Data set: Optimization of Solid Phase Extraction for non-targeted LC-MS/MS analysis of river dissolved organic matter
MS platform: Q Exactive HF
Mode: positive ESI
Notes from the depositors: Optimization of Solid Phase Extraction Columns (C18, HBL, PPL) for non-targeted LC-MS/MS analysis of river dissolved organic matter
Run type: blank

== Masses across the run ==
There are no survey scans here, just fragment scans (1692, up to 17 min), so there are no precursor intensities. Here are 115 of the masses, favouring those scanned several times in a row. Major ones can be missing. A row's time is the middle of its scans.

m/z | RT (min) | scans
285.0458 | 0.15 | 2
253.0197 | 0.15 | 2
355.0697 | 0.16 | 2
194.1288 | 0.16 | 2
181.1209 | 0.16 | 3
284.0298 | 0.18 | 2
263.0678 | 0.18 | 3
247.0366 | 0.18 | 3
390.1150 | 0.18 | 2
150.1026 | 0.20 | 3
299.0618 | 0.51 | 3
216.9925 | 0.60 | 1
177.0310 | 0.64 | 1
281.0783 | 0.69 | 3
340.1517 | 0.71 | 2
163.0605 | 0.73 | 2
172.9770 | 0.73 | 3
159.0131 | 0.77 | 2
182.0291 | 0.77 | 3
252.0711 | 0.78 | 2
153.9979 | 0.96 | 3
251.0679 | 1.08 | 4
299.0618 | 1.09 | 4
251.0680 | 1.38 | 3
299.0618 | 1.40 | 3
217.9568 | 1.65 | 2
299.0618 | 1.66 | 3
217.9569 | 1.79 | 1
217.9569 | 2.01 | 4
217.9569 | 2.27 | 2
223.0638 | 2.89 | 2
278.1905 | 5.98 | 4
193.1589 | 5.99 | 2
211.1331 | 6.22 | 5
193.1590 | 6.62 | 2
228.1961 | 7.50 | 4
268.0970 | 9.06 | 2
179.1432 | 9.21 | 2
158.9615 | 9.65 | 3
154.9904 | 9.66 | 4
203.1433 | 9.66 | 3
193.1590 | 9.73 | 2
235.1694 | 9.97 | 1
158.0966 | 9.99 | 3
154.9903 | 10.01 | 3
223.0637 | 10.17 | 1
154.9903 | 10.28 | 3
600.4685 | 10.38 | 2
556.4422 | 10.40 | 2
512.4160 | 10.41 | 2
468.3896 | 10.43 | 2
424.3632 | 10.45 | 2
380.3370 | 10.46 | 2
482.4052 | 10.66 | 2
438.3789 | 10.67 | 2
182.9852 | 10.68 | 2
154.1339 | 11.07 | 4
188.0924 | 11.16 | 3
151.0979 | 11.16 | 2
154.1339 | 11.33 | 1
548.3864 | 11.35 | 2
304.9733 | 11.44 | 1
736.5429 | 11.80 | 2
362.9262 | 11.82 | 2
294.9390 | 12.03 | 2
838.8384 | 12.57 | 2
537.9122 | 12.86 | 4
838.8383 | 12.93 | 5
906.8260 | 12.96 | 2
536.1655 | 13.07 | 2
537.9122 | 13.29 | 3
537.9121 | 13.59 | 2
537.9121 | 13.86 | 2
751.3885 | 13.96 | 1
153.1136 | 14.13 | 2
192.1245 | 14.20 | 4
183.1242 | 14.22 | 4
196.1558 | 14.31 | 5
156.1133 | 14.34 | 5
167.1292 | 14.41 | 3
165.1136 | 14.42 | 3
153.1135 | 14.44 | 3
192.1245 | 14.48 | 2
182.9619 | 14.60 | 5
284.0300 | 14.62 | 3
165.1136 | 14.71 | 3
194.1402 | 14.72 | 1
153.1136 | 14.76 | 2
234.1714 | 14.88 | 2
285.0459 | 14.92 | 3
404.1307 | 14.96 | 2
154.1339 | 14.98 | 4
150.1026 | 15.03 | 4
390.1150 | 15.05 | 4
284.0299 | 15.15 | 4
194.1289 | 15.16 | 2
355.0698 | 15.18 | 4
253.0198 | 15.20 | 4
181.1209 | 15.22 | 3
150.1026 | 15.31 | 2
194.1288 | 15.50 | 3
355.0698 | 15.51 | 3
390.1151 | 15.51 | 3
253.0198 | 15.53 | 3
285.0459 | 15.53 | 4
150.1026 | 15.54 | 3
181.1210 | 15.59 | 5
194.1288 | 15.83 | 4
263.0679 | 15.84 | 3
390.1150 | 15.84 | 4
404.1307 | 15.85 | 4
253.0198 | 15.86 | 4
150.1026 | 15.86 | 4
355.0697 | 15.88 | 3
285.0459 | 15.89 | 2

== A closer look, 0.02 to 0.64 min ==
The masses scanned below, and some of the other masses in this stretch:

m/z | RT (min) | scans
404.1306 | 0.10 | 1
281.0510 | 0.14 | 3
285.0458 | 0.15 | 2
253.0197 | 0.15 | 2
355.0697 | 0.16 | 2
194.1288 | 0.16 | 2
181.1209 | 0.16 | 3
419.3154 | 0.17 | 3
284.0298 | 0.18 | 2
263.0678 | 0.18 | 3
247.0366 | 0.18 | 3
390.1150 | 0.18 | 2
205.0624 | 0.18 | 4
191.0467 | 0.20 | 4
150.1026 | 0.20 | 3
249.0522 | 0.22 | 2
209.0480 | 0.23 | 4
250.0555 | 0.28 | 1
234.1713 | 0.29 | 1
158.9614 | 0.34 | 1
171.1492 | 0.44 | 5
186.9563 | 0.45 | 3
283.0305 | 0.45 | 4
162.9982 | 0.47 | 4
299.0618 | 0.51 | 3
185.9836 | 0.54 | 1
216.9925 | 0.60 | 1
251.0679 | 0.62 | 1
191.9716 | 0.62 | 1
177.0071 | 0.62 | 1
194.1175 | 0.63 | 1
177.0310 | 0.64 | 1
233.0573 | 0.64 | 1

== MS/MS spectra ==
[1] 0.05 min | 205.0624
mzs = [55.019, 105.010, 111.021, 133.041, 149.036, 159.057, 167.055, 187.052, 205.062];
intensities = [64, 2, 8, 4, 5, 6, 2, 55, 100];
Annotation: Losses from the precursor: H2O to 187.052. Small ions: 55.019 C3H3O+. Ranked ion formulas (unconfirmed): C8H14O4P+ 0.50; C13H10NaO+ 0.18. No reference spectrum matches.

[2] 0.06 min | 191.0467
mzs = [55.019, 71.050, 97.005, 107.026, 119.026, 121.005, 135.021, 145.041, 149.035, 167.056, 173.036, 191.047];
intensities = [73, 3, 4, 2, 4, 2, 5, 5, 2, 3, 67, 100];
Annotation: Tentative composition C7H12O4P+. Estimated probability 0.61.
Peak formulas, by exact mass:
55.019: C3H3O+
71.050: C4H7O+
97.005: CH6O3P+ loss of C6H6O
135.021: C4H8O3P+ loss of C3H4O
173.036: C7H10O3P+ loss of H2O
191.047: C7H12O4P+ precursor

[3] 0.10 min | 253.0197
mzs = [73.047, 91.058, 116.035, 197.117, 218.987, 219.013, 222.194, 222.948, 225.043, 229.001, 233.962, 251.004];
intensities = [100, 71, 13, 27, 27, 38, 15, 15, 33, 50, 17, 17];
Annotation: Reads as iron adduct ion (FeC7H17O4S+). Estimated probability 0.92.

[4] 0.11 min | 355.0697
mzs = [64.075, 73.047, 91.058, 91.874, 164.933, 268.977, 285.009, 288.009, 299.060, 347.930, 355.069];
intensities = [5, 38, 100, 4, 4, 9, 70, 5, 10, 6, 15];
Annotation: Reads as siloxane background ion. Estimated probability 0.95.

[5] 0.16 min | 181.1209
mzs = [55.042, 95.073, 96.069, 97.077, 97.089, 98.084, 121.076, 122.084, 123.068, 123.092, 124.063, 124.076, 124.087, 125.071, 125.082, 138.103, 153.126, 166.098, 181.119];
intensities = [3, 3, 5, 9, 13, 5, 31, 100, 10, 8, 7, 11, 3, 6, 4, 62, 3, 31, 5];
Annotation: Small ions: 166.098 C8H12N3O+, 138.103 C7H12N3+, 125.071 C6H9N2O+, 124.076 C7H10NO+, 123.092 C7H11N2+, 121.076 C7H9N2+. No confident formula. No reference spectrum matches.

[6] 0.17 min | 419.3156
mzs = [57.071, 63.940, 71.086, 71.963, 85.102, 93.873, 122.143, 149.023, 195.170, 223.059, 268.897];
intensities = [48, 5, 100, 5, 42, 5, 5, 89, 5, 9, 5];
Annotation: Ranked ion formulas (unconfirmed): C26H43O4+ 0.86. Top candidate: [M+H]+ of C26H42O4. If C26H43O4+: fragments: 149.023 C8H5O3+, 85.102 C6H13+, 71.086 C5H11+, 57.071 C4H9+. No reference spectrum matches.

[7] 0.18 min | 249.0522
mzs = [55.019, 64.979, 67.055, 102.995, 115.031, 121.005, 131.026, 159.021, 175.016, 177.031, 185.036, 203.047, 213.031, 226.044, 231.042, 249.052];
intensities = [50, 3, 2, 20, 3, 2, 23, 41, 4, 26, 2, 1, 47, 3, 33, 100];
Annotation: Tentative composition C9H14O6P+. Estimated probability 0.79.
Peak formulas, by exact mass:
55.019: C3H3O+
67.055: C5H7+
159.021: C6H8O3P+ loss of C3H6O3
175.016: C6H8O4P+ loss of C3H6O2
177.031: C6H10O4P+ loss of C3H4O2
185.036: C8H10O3P+ loss of CH2O2 + H2O
213.031: C9H10O4P+ loss of 2 H2O
231.042: C9H12O5P+ loss of H2O
249.052: C9H14O6P+ precursor

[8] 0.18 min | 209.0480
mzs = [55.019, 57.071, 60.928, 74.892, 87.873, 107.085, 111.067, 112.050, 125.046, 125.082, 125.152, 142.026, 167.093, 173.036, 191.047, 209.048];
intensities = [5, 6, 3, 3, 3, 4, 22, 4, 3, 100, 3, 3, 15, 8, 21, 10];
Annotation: Reads as inorganic or metal-containing ion. A better scan would help confirm this. Estimated probability 0.78.

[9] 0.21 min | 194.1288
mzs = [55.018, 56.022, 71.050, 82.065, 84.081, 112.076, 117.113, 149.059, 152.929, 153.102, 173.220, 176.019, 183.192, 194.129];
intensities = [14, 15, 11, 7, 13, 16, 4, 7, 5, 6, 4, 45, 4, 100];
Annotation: Tentative composition C10H16N3O+. This spectrum alone may not be enough to confirm it.

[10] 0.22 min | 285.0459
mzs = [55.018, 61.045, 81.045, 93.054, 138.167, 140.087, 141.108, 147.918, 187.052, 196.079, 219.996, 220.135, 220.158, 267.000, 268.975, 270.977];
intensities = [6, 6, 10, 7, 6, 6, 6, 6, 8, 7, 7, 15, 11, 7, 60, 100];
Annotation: Reads as inorganic or metal-containing ion. A better scan would help confirm this. Estimated probability 0.78.

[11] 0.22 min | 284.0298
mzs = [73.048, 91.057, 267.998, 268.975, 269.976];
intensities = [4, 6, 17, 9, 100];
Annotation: Reads as inorganic or metal-containing ion. Estimated probability 0.80.

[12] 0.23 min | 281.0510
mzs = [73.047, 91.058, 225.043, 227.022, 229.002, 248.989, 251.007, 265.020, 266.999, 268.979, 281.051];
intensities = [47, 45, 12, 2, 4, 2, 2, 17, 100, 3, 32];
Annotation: Reads as siloxane background ion. Estimated probability 0.95.

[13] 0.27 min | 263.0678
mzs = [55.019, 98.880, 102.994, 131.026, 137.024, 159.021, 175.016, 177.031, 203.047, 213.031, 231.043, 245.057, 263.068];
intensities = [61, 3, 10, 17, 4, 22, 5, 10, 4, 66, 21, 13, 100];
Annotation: Losses from the precursor: H2O to 245.057, CH4O to 231.043, C5H8O4 to 131.026. Small ions: 55.019 C3H3O+. Ranked ion formulas (unconfirmed): C15H12NaO3+ 0.10. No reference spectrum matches.

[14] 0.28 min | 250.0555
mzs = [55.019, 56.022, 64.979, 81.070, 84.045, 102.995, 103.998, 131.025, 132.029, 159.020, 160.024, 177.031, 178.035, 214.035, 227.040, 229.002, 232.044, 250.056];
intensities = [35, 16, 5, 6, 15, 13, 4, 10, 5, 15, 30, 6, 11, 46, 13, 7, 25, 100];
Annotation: Tentative composition C9H14O6P+. The selected precursor is its M+1 isotope peak.

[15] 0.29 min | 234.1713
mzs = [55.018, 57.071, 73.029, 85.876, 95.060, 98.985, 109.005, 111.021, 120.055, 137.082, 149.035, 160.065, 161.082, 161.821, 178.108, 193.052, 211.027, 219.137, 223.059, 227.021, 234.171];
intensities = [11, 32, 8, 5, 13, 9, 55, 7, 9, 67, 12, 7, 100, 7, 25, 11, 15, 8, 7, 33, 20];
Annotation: Ion formula C12H20N5+; adduct and structure open. A better scan would help confirm this. Estimated probability 0.93.
Peak formulas, by exact mass:
57.071: C4H9+
95.060: C5H7N2+
120.055: C6H6N3+
137.082: C6H9N4+ loss of C6H11N
161.082: C8H9N4+ loss of C4H11N
234.171: C12H20N5+ precursor

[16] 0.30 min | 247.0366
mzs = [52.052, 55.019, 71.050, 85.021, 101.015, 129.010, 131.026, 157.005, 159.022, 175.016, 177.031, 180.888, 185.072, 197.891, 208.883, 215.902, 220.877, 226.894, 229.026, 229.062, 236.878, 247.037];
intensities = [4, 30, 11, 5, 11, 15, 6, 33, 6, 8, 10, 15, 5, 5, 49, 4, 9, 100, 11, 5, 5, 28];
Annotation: Losses from the precursor: H2O to 229.026. Small ions: 71.050 C4H7O+, 55.019 C3H3O+. No confident formula. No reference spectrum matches.

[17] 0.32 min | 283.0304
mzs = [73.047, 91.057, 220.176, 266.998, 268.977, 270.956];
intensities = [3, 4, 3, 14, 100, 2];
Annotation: Reads as inorganic or metal-containing ion. Estimated probability 0.80.

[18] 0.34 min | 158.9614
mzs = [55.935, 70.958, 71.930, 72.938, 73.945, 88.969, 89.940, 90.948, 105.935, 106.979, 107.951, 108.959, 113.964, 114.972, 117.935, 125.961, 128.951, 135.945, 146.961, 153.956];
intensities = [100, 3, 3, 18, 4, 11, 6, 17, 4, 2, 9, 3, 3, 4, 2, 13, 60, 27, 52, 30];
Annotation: Reads as salt cluster ion. Estimated probability 0.80.

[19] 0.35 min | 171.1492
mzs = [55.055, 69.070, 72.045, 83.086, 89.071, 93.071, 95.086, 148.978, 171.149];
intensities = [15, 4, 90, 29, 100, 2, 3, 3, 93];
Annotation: Ion C9H19N2O+, likely [M+H]+ of C9H18N2O; structure open. Estimated probability 0.90.
Chance of each structure for C9H18N2O [M+H]+:
0.24 3-Cyclohexyl-1,1-dimethylurea, CN(C)C(=O)NC1CCCCC1
0.76 none of these
Peak formulas, by exact mass:
55.055: C4H7+
69.070: C5H9+
72.045: C3H6NO+ loss of C6H13N
83.086: C6H11+ loss of C3H8N2O
89.071: C3H9N2O+ loss of C6H10
171.149: C9H19N2O+ precursor

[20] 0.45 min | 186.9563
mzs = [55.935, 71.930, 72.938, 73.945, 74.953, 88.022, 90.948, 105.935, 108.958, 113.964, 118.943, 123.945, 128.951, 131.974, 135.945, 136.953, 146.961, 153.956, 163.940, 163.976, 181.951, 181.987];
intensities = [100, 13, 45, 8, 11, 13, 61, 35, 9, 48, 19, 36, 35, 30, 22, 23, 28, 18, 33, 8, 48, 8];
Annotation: Reads as inorganic or metal-containing ion. Estimated probability 0.80.

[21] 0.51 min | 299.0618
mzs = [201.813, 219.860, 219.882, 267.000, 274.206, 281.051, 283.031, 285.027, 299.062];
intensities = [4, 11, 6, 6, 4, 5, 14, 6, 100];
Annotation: Reads as inorganic or metal-containing ion. A better scan would help confirm this. Estimated probability 0.78.

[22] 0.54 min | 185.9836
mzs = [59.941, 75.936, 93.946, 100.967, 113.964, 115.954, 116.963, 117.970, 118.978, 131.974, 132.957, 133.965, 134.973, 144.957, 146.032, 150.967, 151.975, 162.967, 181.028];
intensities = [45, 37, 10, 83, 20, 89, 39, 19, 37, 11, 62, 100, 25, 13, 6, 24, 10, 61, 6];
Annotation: Reads as inorganic or metal-containing ion. Estimated probability 0.80.

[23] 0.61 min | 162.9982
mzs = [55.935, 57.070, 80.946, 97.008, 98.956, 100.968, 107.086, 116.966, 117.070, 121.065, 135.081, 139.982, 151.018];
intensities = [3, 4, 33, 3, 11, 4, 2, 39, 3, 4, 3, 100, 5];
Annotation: Reads as inorganic or metal-containing ion. Estimated probability 0.80.

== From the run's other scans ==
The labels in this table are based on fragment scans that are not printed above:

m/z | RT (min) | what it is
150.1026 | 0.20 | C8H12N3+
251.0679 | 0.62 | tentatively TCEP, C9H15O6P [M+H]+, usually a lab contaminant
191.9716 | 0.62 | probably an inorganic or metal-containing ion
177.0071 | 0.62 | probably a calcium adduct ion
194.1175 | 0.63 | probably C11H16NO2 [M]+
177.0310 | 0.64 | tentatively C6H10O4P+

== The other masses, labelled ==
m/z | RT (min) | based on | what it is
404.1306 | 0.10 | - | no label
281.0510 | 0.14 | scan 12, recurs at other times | probably a siloxane background ion (perhaps background, or a peak's tail)
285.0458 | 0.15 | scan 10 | probably an inorganic or metal-containing ion
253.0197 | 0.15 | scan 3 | probably an iron adduct ion
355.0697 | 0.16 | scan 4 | probably a siloxane background ion
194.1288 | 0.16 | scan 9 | tentatively C10H16N3O+
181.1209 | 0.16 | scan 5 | no label
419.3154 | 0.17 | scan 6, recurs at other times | no label (perhaps background, or a peak's tail)
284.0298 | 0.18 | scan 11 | probably an inorganic or metal-containing ion
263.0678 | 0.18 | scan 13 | no label
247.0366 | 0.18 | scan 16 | no label
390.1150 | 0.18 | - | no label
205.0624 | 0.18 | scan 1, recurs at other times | no label (perhaps background, or a peak's tail)
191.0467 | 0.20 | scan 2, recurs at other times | tentatively C7H12O4P+ (perhaps background, or a peak's tail)
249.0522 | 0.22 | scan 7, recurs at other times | tentatively C9H14O6P+ (perhaps background, or a peak's tail)
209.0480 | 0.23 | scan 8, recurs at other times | probably an inorganic or metal-containing ion (perhaps background, or a peak's tail)
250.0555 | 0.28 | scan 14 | perhaps an isotope peak of C9H14O6P+
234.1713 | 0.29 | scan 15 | probably C12H20N5+
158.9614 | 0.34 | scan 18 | probably a salt cluster ion
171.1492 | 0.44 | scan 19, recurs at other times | probably C9H18N2O [M+H]+ (perhaps background, or a peak's tail)
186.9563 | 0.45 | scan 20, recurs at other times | probably an inorganic or metal-containing ion (perhaps background, or a peak's tail)
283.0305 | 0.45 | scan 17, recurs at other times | probably an inorganic or metal-containing ion (perhaps background, or a peak's tail)
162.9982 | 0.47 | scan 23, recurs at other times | probably an inorganic or metal-containing ion (perhaps background, or a peak's tail)
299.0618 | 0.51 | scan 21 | probably an inorganic or metal-containing ion
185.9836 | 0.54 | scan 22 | probably an inorganic or metal-containing ion
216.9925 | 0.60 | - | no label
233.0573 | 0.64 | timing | probably [M+H-H2O]+ of the molecule that gives 251.0679 (tentatively TCEP), usually a lab contaminant

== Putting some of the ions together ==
- At 0.62 min, 2 masses probably come from one molecule, tentatively TCEP (C9H15O6P), usually a lab contaminant: 251.0679 [M+H]+ and 233.0573 [M+H-H2O]+.